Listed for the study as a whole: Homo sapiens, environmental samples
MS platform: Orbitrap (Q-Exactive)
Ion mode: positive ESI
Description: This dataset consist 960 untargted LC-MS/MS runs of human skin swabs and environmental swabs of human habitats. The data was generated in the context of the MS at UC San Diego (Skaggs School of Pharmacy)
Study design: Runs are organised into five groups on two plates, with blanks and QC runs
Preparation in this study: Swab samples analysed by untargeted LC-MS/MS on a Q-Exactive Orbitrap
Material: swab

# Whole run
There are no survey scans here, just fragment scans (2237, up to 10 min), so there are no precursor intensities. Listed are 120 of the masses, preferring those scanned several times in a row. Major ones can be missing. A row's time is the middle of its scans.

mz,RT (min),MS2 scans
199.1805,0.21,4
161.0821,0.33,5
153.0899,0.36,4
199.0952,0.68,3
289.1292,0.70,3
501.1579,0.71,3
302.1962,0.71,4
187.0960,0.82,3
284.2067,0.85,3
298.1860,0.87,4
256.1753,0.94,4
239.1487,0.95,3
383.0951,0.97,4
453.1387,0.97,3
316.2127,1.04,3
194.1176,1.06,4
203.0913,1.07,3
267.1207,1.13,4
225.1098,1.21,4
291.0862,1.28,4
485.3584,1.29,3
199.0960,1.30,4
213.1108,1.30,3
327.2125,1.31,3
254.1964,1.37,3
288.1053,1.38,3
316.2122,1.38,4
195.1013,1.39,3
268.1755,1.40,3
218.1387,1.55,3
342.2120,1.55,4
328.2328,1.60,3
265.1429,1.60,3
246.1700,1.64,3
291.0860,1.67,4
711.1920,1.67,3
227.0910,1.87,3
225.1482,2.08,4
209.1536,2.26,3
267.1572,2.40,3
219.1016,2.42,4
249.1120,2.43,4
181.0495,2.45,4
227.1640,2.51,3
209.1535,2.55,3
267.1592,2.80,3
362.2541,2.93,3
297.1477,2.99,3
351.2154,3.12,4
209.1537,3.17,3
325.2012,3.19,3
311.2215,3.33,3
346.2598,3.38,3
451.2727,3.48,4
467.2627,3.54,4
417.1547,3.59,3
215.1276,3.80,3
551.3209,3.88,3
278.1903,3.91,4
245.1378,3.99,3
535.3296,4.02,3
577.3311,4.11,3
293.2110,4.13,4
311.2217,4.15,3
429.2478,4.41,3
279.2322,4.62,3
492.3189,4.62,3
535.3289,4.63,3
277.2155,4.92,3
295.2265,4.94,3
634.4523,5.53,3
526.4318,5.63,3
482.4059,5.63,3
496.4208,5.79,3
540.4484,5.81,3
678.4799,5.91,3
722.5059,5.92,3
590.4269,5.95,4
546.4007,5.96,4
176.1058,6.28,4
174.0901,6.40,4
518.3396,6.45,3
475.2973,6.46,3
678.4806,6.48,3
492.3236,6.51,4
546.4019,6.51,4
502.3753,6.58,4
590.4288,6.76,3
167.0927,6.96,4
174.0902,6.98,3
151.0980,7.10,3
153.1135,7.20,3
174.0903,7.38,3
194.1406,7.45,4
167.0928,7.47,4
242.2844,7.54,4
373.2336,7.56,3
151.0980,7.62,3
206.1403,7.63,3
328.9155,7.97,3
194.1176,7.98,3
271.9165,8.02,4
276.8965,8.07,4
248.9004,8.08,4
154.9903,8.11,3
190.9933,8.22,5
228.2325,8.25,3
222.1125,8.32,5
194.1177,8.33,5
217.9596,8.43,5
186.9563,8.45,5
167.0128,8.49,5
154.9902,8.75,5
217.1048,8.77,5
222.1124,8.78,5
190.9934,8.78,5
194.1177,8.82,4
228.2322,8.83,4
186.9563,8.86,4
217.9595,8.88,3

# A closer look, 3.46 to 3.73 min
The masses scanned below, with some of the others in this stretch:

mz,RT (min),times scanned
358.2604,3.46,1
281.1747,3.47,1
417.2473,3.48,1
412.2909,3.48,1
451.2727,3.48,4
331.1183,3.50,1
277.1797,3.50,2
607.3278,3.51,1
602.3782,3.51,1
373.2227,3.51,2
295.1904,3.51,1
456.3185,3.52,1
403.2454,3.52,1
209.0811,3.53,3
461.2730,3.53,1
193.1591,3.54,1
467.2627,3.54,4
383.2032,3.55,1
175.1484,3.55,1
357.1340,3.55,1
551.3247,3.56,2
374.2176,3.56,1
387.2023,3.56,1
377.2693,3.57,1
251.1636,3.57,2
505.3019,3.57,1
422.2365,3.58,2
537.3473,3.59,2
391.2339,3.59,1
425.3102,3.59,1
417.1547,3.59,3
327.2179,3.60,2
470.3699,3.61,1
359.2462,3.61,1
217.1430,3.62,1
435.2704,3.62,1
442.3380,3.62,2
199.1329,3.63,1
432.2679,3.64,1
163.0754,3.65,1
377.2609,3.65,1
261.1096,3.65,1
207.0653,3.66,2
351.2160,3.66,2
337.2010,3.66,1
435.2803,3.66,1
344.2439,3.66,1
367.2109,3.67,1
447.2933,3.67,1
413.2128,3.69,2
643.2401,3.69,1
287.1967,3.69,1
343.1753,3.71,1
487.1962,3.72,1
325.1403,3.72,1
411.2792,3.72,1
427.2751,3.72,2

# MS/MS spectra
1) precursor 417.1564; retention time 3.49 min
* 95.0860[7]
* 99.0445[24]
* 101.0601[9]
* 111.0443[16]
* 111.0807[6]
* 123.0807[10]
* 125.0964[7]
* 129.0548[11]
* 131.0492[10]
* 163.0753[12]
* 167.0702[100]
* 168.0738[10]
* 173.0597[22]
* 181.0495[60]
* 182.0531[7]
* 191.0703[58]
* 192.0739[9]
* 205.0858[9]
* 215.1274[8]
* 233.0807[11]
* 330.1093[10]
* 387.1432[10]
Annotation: The ion is C22H25O8+. Estimated probability 0.96.
Fragment ions:
  95.0860 C7H11+
  99.0445 C5H7O2+
  101.0601 C5H9O2+
  111.0443 C6H7O2+
  111.0807 C7H11O+
  129.0548 C6H9O3+
  131.0492 C9H7O+
  163.0753 C10H11O2+
  167.0702 C9H11O3+
  173.0597 C11H9O2+
  181.0495 C9H9O4+
  191.0703 C11H11O3+
  205.0858 C12H13O3+
  215.1274 C11H19O4+
  233.0807 C13H13O4+
  330.1093 C18H18O6+•
  387.1432 C21H23O7+ loss of CH2O

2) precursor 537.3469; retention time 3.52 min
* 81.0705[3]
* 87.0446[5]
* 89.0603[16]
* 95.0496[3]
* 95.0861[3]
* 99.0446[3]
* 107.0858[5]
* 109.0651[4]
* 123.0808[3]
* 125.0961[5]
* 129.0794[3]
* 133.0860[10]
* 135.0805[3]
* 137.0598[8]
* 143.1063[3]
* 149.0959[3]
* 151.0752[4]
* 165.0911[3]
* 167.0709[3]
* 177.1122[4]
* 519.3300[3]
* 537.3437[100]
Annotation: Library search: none. No formula scored well. Low-mass fragments fit 167.0709 C9H11O3+, 109.0651 C7H9O+, 107.0858 C8H11+, 99.0446 C5H7O2+, 95.0861 C7H11+, 95.0496 C6H7O+, 89.0603 C4H9O2+, 87.0446 C4H7O2+, 81.0705 C6H9+. Often a marker: 89.0603 (polyethylene glycol unit); isomers are possible.

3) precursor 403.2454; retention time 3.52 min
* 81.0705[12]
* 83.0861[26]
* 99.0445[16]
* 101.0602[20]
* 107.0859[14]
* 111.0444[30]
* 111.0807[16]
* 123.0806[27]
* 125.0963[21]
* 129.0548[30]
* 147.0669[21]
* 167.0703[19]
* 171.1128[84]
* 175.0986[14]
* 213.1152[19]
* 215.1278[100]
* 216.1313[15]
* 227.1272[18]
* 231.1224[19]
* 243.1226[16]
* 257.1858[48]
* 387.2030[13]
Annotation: Best ion formula, uncertain: C24H35O5+. This scan alone may not settle the call. Estimated probability 0.58.
Fragment ions:
  81.0705 C6H9+
  83.0861 C6H11+
  99.0445 C5H7O2+
  101.0602 C5H9O2+
  107.0859 C8H11+
  111.0444 C6H7O2+
  111.0807 C7H11O+
  129.0548 C6H9O3+
  167.0703 C9H11O3+
  215.1278 C11H19O4+
  227.1272 C12H19O4+
  231.1224 C11H19O5+
  243.1226 C12H19O5+

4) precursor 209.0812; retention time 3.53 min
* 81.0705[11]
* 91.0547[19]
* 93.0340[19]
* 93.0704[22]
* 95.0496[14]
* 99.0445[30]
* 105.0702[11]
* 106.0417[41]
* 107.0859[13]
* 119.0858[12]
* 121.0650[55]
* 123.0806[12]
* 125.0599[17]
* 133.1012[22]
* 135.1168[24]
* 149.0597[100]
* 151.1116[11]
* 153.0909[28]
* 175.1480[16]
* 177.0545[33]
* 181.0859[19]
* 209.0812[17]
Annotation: The ion is C11H13O4+. Estimated probability 1.00.
Fragment ions:
  81.0705 C6H9+
  91.0547 C7H7+
  93.0340 C6H5O+
  93.0704 C7H9+
  95.0496 C6H7O+
  99.0445 C5H7O2+
  105.0702 C8H9+
  106.0417 C7H6O+•
  107.0859 C8H11+
  119.0858 C9H11+ loss of C2H2O4
  121.0650 C8H9O+ loss of C3H4O3
  125.0599 C7H9O2+ loss of C4H4O2
  149.0597 C9H9O2+ loss of C2H4O2
  153.0909 C9H13O2+ loss of C2O2
  177.0545 C10H9O3+ loss of CH4O
  181.0859 C10H13O3+ loss of CO
  209.0812 C11H13O4+ (precursor)

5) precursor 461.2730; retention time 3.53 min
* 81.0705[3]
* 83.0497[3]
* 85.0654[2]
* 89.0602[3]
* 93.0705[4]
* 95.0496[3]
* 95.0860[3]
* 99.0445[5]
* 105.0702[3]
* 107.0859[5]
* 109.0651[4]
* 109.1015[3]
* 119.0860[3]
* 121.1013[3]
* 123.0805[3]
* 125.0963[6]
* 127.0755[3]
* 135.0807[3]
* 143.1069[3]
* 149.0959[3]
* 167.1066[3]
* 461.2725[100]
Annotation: Likely formula C21H42O9 ([M+Na]+, ion C21H42NaO9+). Another ion of the same compound would help confirm this. Estimated probability 0.90.
Fragment ions:
  81.0705 C6H9+
  83.0497 C5H7O+
  85.0654 C5H9O+
  89.0602 C4H9O2+
  93.0705 C7H9+
  95.0496 C6H7O+
  95.0860 C7H11+
  99.0445 C5H7O2+
  105.0702 C8H9+
  107.0859 C8H11+
  109.0651 C7H9O+
  109.1015 C8H13+
  119.0860 C9H11+
  121.1013 C9H13+
  127.0755 C7H11O2+
  143.1069 C8H15O2+
  149.0959 C10H13O+
  167.1066 C10H15O2+
  461.2725 C21H42NaO9+ (precursor)

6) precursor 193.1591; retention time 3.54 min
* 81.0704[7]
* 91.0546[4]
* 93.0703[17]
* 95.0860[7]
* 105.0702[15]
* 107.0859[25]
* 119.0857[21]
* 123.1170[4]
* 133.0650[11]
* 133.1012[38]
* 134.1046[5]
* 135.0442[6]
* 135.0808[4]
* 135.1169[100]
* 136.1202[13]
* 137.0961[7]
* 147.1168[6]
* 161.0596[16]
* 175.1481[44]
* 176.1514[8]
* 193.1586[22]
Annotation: Likely formula C13H20O ([M+H]+, ion C13H21O+). Estimated probability 0.80.
Chance of each structure for C13H20O [M+H]+:
  Ionone, CC(=O)C=CC1C(C)=CCCC1(C)C (0.10)
  1-(3-methyl-6-prop-1-en-2-ylcyclohex-2-en-1-yl)propan-2-one, C=C(C)C1CCC(C)=CC1CC(C)=O (0.05)
  pseudoionone, CC(=O)C=CC=C(C)CCC=C(C)C (0.04)
  none of these (0.81)
Fragment ions:
  81.0704 C6H9+
  91.0546 C7H7+
  93.0703 C7H9+
  95.0860 C7H11+ loss of C6H10O
  105.0702 C8H9+ loss of C5H12O
  107.0859 C8H11+ loss of C5H10O
  119.0857 C9H11+ loss of C4H10O
  123.1170 C9H15+ loss of C4H6O
  135.1169 C10H15+ loss of C3H6O
  137.0961 C9H13O+ loss of C4H8
  147.1168 C11H15+ loss of C2H6O
  175.1481 C13H19+ loss of H2O
  193.1586 C13H21O+ (precursor)

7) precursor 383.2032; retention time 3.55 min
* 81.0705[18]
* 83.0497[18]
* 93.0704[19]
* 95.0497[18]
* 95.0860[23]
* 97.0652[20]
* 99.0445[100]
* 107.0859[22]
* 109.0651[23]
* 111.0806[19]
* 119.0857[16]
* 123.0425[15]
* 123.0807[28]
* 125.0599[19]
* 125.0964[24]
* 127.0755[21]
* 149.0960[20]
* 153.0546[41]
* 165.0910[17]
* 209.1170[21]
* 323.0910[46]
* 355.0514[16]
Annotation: Best ion formula, uncertain: C18H32NaO7+. This spectrum alone may not be enough to confirm it. Estimated probability 0.62.
Chance of each structure for C18H32O7 [M+Na]+:
  Tributyl citrate, CCCCOC(=O)CC(O)(CC(=O)OCCCC)C(=O)OCCCC (0.43)
  none of these (0.57)
Fragment ions:
  81.0705 C6H9+
  83.0497 C5H7O+
  93.0704 C7H9+
  95.0497 C6H7O+
  95.0860 C7H11+
  97.0652 C6H9O+
  99.0445 C5H7O2+
  107.0859 C8H11+
  109.0651 C7H9O+
  111.0806 C7H11O+
  119.0857 C9H11+
  123.0425 C5H8NaO2+
  125.0599 C7H9O2+
  127.0755 C7H11O2+
  149.0960 C10H13O+
  153.0546 C8H9O3+
  165.0910 C10H13O2+
  209.1170 C12H17O3+

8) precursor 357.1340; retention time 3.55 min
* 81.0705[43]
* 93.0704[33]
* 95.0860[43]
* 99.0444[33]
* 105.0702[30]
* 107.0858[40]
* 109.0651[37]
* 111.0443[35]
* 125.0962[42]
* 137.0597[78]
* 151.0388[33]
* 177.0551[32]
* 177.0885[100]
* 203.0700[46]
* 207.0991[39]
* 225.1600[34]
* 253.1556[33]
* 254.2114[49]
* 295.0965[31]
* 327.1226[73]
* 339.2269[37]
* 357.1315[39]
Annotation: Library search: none. No formula scored well. Low-mass fragments fit 111.0443 C6H7O2+, 109.0651 C7H9O+, 107.0858 C8H11+, 105.0702 C8H9+, 99.0444 C5H7O2+, 95.0860 C7H11+, 93.0704 C7H9+, 81.0705 C6H9+.

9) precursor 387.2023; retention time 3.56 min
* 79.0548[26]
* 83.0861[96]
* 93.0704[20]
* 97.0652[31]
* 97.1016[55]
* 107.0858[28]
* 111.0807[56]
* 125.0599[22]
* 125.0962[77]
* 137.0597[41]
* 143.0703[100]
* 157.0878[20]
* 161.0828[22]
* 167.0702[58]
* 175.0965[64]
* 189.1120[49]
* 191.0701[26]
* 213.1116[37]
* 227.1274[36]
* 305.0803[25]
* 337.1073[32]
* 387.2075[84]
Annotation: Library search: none. Candidate ion formulas, none certain: C20H27N4O4+ 0.39; C19H31O8+ 0.20. Low-mass fragments fit 143.0703 C7H11O3+, 125.0599 C7H9O2+, 111.0807 C7H11O+, 107.0858 C8H11+, 97.1016 C7H13+, 97.0652 C6H9O+, 93.0704 C7H9+, 83.0861 C6H11+, 79.0548 C6H7+.

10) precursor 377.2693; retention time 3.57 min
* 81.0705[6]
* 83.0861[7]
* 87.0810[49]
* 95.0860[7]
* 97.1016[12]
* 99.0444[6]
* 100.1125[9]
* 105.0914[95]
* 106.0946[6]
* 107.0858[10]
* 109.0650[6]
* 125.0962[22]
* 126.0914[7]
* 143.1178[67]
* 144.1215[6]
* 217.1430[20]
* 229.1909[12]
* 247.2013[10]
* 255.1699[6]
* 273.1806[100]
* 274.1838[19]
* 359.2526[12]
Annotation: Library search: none. No formula scored well. Low-mass fragments fit 126.0914 C7H12NO+, 109.0650 C7H9O+, 107.0858 C8H11+, 105.0914 C5H13O2+, 100.1125 C6H14N+, 99.0444 C5H7O2+, 97.1016 C7H13+, 95.0860 C7H11+, 87.0810 C5H11O+, 83.0861 C6H11+, 81.0705 C6H9+.

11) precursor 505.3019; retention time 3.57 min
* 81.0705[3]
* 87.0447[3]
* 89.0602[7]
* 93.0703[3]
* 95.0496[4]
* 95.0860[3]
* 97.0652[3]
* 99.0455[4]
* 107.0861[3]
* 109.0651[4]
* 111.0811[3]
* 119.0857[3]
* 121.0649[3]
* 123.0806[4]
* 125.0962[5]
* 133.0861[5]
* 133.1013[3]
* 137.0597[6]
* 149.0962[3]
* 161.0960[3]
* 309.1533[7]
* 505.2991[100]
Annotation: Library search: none. Candidate ion formulas, none certain: C25H45O10+ 0.30. Low-mass fragments fit 149.0962 C10H13O+, 121.0649 C8H9O+, 119.0857 C9H11+, 111.0811 C7H11O+, 109.0651 C7H9O+, 107.0861 C8H11+, 97.0652 C6H9O+, 95.0860 C7H11+, 95.0496 C6H7O+, 93.0703 C7H9+, 89.0602 C4H9O2+, 87.0447 C4H7O2+, 81.0705 C6H9+. Often a marker: 89.0602 (polyethylene glycol unit); isomers are possible.

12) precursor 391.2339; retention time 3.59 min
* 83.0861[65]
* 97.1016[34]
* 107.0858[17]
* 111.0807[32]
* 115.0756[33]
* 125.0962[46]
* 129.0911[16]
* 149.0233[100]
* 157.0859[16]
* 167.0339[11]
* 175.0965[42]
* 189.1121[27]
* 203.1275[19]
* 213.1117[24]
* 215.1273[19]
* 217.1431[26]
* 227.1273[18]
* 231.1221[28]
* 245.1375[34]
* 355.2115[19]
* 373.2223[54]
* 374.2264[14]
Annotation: Best ion formula, uncertain: C19H35O8+.
Fragment ions:
  83.0861 C6H11+
  97.1016 C7H13+
  107.0858 C8H11+
  111.0807 C7H11O+
  115.0756 C6H11O2+
  129.0911 C7H13O2+
  149.0233 C8H5O3+
  157.0859 C8H13O3+
  167.0339 C8H7O4+
  175.0965 C8H15O4+
  189.1121 C9H17O4+
  203.1275 C10H19O4+
  213.1117 C11H17O4+
  215.1273 C11H19O4+
  217.1431 C11H21O4+
  227.1273 C12H19O4+
  231.1221 C11H19O5+
  245.1375 C12H21O5+
  355.2115 C19H31O6+ loss of 2 H2O
  373.2223 C19H33O7+ loss of H2O

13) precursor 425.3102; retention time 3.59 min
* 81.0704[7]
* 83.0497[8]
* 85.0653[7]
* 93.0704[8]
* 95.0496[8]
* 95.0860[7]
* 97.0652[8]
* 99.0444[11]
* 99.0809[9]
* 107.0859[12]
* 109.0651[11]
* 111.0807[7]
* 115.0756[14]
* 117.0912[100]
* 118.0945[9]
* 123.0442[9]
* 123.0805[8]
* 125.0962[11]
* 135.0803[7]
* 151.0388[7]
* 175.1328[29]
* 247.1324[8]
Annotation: Likely PPG (7), CC(O)COC(C)COC(C)COC(C)COC(C)COC(C)COC(C)CO or a close isomer (C21H44O8, [M+H]+). Estimated probability 0.77. Class: Organooxygen compounds.
Chance of each structure for C21H44O8 [M+H]+:
  PPG (7), CC(O)COC(C)COC(C)COC(C)COC(C)COC(C)COC(C)CO (0.34)
  OCCCOCCCOCCCOCCCOCCCOCCCOCCCO (0.05)
  CC(O)COCC(C)OCC(C)OCC(C)OCC(C)OCC(C)OCC(C)O (0.04)
  none of these (0.57)
Fragment ions:
  81.0704 C6H9+
  83.0497 C5H7O+
  85.0653 C5H9O+
  93.0704 C7H9+
  95.0496 C6H7O+
  95.0860 C7H11+
  97.0652 C6H9O+
  99.0444 C5H7O2+
  99.0809 C6H11O+
  107.0859 C8H11+
  109.0651 C7H9O+
  111.0807 C7H11O+
  115.0756 C6H11O2+
  117.0912 C6H13O2+
  123.0442 C7H7O2+
  151.0388 C8H7O3+
  175.1328 C9H19O3+

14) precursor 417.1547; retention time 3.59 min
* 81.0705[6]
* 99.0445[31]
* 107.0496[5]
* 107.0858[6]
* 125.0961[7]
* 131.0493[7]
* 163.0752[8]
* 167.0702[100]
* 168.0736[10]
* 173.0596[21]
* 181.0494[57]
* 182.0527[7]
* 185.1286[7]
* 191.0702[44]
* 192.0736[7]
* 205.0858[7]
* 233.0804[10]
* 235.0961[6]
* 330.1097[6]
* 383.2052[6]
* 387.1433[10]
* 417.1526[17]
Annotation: The ion is C22H25O8+. Estimated probability 0.96.
Fragment ions:
  81.0705 C6H9+
  99.0445 C5H7O2+
  107.0496 C7H7O+
  107.0858 C8H11+
  131.0493 C9H7O+
  163.0752 C10H11O2+
  167.0702 C9H11O3+
  173.0596 C11H9O2+
  181.0494 C9H9O4+
  191.0702 C11H11O3+
  205.0858 C12H13O3+
  233.0804 C13H13O4+
  235.0961 C13H15O4+
  387.1433 C21H23O7+ loss of CH2O
  417.1526 C22H25O8+ (precursor)

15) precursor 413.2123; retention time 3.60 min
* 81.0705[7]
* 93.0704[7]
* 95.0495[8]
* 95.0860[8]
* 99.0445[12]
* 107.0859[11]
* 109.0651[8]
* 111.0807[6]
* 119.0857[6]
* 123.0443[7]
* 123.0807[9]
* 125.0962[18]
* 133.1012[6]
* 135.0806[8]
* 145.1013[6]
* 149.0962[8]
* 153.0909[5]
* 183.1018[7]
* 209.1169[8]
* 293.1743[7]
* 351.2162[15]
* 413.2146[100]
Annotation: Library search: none. No formula scored well. Low-mass fragments fit 149.0962 C10H13O+, 145.1013 C11H13+, 123.0443 C7H7O2+, 119.0857 C9H11+, 111.0807 C7H11O+, 109.0651 C7H9O+, 107.0859 C8H11+, 99.0445 C5H7O2+, 95.0860 C7H11+, 95.0495 C6H7O+, 93.0704 C7H9+, 81.0705 C6H9+.

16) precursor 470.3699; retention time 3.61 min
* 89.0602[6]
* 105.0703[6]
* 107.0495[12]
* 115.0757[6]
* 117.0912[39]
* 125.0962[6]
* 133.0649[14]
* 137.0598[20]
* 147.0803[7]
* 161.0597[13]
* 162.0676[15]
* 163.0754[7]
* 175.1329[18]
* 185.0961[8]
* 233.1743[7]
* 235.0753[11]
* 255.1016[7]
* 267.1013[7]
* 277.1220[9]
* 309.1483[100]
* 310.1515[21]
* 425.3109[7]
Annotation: Best ion formula, uncertain: C23H52NO8+. This scan alone may not settle the call.

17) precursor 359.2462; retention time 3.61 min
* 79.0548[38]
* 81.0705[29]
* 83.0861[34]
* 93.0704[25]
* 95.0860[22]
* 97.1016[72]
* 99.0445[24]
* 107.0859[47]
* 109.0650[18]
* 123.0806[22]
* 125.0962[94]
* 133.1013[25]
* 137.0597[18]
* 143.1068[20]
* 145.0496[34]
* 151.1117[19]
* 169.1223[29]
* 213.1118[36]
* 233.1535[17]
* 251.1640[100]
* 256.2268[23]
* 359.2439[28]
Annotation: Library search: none. No formula scored well. Low-mass fragments fit 151.1117 C10H15O+, 143.1068 C8H15O2+, 109.0650 C7H9O+, 107.0859 C8H11+, 99.0445 C5H7O2+, 97.1016 C7H13+, 95.0860 C7H11+, 93.0704 C7H9+, 83.0861 C6H11+, 81.0705 C6H9+, 79.0548 C6H7+.

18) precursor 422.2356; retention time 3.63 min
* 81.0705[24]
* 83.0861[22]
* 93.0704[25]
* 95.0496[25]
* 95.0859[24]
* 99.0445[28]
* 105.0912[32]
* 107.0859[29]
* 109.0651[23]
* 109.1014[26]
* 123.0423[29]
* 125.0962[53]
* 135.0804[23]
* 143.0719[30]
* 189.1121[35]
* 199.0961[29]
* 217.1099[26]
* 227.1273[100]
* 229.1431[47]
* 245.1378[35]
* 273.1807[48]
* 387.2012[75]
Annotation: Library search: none. No formula scored well. Low-mass fragments fit 109.1014 C8H13+, 109.0651 C7H9O+, 107.0859 C8H11+, 105.0912 C5H13O2+, 99.0445 C5H7O2+, 95.0859 C7H11+, 95.0496 C6H7O+, 93.0704 C7H9+, 83.0861 C6H11+, 81.0705 C6H9+.

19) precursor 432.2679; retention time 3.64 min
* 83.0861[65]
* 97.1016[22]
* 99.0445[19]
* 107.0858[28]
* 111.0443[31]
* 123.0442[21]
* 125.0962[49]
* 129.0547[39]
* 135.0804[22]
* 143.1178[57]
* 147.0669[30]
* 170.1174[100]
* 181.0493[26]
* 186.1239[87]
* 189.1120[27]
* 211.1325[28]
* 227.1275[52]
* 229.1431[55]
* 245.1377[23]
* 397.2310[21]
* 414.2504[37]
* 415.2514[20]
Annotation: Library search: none. No formula scored well. Mass differences fit H2O + NH3 to 397.2310. Low-mass fragments fit 129.0547 C6H9O3+, 123.0442 C7H7O2+, 111.0443 C6H7O2+, 107.0858 C8H11+, 99.0445 C5H7O2+, 97.1016 C7H13+, 83.0861 C6H11+.

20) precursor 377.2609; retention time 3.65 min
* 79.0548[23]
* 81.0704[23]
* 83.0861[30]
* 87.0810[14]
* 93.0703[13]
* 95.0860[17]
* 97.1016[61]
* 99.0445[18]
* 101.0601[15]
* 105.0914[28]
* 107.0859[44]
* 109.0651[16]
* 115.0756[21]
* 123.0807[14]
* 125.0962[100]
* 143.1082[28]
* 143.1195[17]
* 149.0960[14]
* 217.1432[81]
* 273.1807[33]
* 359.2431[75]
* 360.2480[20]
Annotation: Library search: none. No formula scored well. Low-mass fragments fit 149.0960 C10H13O+, 115.0756 C6H11O2+, 109.0651 C7H9O+, 107.0859 C8H11+, 105.0914 C5H13O2+, 101.0601 C5H9O2+, 99.0445 C5H7O2+, 97.1016 C7H13+, 95.0860 C7H11+, 93.0703 C7H9+, 87.0810 C5H11O+, 83.0861 C6H11+, 81.0704 C6H9+, 79.0548 C6H7+.

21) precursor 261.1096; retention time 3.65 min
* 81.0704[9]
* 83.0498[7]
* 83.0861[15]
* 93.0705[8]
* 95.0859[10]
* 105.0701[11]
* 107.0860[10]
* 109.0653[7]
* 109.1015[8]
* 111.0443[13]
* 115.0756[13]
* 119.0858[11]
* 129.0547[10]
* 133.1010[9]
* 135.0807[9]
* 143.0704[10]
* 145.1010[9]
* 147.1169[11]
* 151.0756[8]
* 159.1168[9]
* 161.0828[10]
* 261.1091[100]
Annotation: Likely formula C13H18O4 ([M+Na]+, ion C13H18NaO4+). This scan alone may not settle the call. Estimated probability 0.75.
Fragment ions:
  81.0704 C6H9+
  83.0498 C5H7O+
  83.0861 C6H11+
  93.0705 C7H9+
  95.0859 C7H11+
  105.0701 C8H9+
  107.0860 C8H11+
  109.0653 C7H9O+
  109.1015 C8H13+
  111.0443 C6H7O2+
  115.0756 C6H11O2+
  119.0858 C9H11+
  129.0547 C6H9O3+
  143.0704 C7H11O3+
  145.1010 C11H13+
  147.1169 C11H15+
  151.0756 C9H11O2+
  159.1168 C12H15+
  261.1091 C13H18NaO4+ (precursor)

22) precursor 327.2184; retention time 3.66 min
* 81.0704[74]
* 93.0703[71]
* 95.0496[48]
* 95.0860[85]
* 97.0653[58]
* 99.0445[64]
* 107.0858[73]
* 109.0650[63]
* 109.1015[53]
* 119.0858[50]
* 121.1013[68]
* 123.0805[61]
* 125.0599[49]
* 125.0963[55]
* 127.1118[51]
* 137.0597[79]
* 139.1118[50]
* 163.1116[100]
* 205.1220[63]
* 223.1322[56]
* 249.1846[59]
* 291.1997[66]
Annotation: The ion is C18H31O5+. Estimated probability 0.99.
Fragment ions:
  81.0704 C6H9+
  93.0703 C7H9+
  95.0496 C6H7O+
  95.0860 C7H11+
  97.0653 C6H9O+
  99.0445 C5H7O2+
  107.0858 C8H11+
  109.0650 C7H9O+
  109.1015 C8H13+
  119.0858 C9H11+
  121.1013 C9H13+
  125.0599 C7H9O2+
  127.1118 C8H15O+
  137.0597 C8H9O2+
  139.1118 C9H15O+
  163.1116 C11H15O+
  223.1322 C13H19O3+
  249.1846 C16H25O2+ loss of C2H6O3

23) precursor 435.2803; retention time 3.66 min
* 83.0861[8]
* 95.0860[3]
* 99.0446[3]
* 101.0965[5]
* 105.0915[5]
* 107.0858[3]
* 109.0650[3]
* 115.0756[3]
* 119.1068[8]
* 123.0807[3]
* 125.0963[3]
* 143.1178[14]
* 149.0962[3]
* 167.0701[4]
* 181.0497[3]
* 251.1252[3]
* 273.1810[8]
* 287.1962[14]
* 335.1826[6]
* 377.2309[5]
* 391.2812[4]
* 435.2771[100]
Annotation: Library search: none. Candidate ion formulas, none certain: C19H39N4O7+ 0.32. Low-mass fragments fit 149.0962 C10H13O+, 143.1178 C7H15N2O+, 119.1068 C6H15O2+, 115.0756 C6H11O2+, 109.0650 C7H9O+, 107.0858 C8H11+, 105.0915 C5H13O2+, 101.0965 C6H13O+, 99.0446 C5H7O2+, 95.0860 C7H11+, 83.0861 C6H11+.

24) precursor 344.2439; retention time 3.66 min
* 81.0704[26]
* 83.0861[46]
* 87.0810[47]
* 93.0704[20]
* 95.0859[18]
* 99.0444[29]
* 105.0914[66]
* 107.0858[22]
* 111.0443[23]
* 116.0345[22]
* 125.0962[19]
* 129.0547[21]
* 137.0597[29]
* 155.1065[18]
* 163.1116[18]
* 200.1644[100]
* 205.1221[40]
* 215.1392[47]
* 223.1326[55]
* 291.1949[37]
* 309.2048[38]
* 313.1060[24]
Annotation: Best ion formula, uncertain: C18H34NO5+. This scan alone may not settle the call. Estimated probability 0.87.
Fragment ions:
  81.0704 C6H9+
  83.0861 C6H11+
  87.0810 C5H11O+
  93.0704 C7H9+
  95.0859 C7H11+
  99.0444 C5H7O2+
  105.0914 C5H13O2+
  107.0858 C8H11+
  111.0443 C6H7O2+
  129.0547 C6H9O3+
  137.0597 C8H9O2+
  155.1065 C9H15O2+
  163.1116 C11H15O+
  200.1644 C11H22NO2+
  291.1949 C18H27O3+ loss of 2 H2O + NH3

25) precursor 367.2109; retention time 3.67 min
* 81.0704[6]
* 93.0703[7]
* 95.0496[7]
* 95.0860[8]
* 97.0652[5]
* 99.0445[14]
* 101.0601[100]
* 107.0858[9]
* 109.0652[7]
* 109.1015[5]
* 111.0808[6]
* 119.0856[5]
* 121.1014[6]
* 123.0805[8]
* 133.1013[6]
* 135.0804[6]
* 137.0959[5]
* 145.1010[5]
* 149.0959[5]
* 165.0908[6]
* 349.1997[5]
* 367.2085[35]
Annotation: The ion is C20H31O6+. Another ion of the same compound would help confirm this. Estimated probability 0.98.
Fragment ions:
  81.0704 C6H9+
  93.0703 C7H9+
  95.0496 C6H7O+
  95.0860 C7H11+
  97.0652 C6H9O+
  99.0445 C5H7O2+
  101.0601 C5H9O2+
  107.0858 C8H11+
  109.0652 C7H9O+
  109.1015 C8H13+
  111.0808 C7H11O+
  119.0856 C9H11+
  121.1014 C9H13+
  137.0959 C9H13O+
  145.1010 C11H13+
  149.0959 C10H13O+
  165.0908 C10H13O2+
  349.1997 C20H29O5+ loss of H2O
  367.2085 C20H31O6+ (precursor)

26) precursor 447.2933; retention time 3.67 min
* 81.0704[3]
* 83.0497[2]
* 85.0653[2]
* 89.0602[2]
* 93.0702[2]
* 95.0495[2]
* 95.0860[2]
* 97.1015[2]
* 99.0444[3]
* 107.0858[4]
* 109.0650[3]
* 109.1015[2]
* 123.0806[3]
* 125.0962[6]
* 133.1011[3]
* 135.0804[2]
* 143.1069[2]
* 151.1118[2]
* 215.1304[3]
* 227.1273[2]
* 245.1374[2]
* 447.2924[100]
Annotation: Appears at about the same time as scan 13, and together they fit one molecule, C21H44O8, as [M+H]+ there and [M+Na]+ here. That would make the ion C21H44NaO8+.
Fragment ions:
  81.0704 C6H9+
  83.0497 C5H7O+
  85.0653 C5H9O+
  89.0602 C4H9O2+
  93.0702 C7H9+
  95.0495 C6H7O+
  95.0860 C7H11+
  97.1015 C7H13+
  99.0444 C5H7O2+
  107.0858 C8H11+
  109.0650 C7H9O+
  109.1015 C8H13+
  143.1069 C8H15O2+
  151.1118 C10H15O+
  227.1273 C12H19O4+
  447.2924 C21H44NaO8+ (precursor)

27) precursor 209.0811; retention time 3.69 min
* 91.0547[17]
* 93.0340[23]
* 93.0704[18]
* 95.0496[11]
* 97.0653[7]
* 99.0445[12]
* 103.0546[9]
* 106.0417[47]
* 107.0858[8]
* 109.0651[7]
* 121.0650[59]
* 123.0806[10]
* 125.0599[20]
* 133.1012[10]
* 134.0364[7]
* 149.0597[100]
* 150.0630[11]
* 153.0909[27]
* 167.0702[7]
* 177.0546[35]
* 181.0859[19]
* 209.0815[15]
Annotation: The ion is C11H13O4+. Estimated probability 1.00.
Fragment ions:
  91.0547 C7H7+
  93.0340 C6H5O+
  93.0704 C7H9+
  95.0496 C6H7O+
  97.0653 C6H9O+
  99.0445 C5H7O2+
  103.0546 C8H7+
  106.0417 C7H6O+•
  107.0858 C8H11+
  109.0651 C7H9O+
  121.0650 C8H9O+ loss of C3H4O3
  125.0599 C7H9O2+ loss of C4H4O2
  149.0597 C9H9O2+ loss of C2H4O2
  153.0909 C9H13O2+ loss of C2O2
  167.0702 C9H11O3+ loss of C2H2O
  177.0546 C10H9O3+ loss of CH4O
  181.0859 C10H13O3+ loss of CO
  209.0815 C11H13O4+ (precursor)

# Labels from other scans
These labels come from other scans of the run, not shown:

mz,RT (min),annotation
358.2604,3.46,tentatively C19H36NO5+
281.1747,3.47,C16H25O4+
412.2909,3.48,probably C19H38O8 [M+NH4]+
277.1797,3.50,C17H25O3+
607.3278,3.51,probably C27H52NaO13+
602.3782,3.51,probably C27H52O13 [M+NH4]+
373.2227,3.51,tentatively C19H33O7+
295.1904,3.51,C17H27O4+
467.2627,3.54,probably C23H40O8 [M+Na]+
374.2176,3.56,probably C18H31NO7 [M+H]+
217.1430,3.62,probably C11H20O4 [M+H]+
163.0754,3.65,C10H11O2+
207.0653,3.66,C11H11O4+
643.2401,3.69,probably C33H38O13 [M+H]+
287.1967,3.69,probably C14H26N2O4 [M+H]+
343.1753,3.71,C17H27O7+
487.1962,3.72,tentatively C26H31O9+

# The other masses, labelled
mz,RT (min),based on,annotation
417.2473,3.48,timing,probably [M+Na]+ of the molecule that gives 412.2909 (C19H38O8)
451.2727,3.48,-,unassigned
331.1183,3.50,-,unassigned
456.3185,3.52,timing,probably [M+NH4]+ of the molecule that gives 461.2730 (C21H42O9)
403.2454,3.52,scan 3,tentatively C24H35O5+
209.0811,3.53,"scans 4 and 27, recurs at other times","C11H13O4+ (perhaps background, or a peak's tail)"
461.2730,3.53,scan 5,probably C21H42O9 [M+Na]+
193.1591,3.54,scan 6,probably C13H20O [M+H]+
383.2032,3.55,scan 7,tentatively C18H32NaO7+
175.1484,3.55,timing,probably [M+H-H2O]+ of the molecule that gives 193.1591 (C13H20O)
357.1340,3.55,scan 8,unassigned
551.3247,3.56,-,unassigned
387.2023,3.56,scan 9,unassigned
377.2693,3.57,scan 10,unassigned
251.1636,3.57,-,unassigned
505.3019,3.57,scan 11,unassigned
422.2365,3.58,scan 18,unassigned
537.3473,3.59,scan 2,unassigned
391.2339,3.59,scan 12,tentatively C19H35O8+
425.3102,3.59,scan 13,"likely PPG (7) or an isomer, C21H44O8 [M+H]+, usually a lab contaminant"
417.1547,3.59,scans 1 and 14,C22H25O8+
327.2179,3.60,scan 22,C18H31O5+
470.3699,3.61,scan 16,tentatively C23H52NO8+
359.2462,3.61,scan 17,unassigned
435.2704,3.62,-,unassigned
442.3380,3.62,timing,"probably [M+NH4]+ of the molecule that gives 425.3102 (likely PPG (7) or an isomer), usually a lab contaminant"
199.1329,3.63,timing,probably [M+H-H2O]+ of the molecule that gives 217.1430 (C11H20O4)
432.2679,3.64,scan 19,unassigned
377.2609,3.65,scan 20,unassigned
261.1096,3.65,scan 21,probably C13H18O4 [M+Na]+
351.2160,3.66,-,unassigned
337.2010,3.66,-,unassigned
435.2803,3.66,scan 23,unassigned
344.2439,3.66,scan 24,tentatively C18H34NO5+
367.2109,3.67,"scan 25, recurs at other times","probably C20H31O6+ (perhaps background, or a peak's tail)"
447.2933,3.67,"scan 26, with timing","probably [M+Na]+ of the molecule that gives 425.3102 (likely PPG (7) or an isomer), usually a lab contaminant"
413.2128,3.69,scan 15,unassigned
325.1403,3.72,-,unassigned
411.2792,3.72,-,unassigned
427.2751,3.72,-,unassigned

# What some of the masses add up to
- At 3.48 min, 2 masses probably come from one molecule, C19H38O8: 412.2909 [M+NH4]+ and 417.2473 [M+Na]+.
- At 3.53 min, 2 masses probably come from one molecule, C21H42O9: 461.2730 [M+Na]+ and 456.3185 [M+NH4]+.
- At 3.54 min, 2 masses probably come from one molecule, C13H20O: 193.1591 [M+H]+ and 175.1484 [M+H-H2O]+.
- At 3.59 min, 3 masses probably come from one molecule, likely PPG (7) or an isomer (C21H44O8), usually a lab contaminant: 425.3102 [M+H]+, 447.2933 [M+Na]+ and 442.3380 [M+NH4]+.
- At 3.62 min, 2 masses probably come from one molecule, C11H20O4: 217.1430 [M+H]+ and 199.1329 [M+H-H2O]+.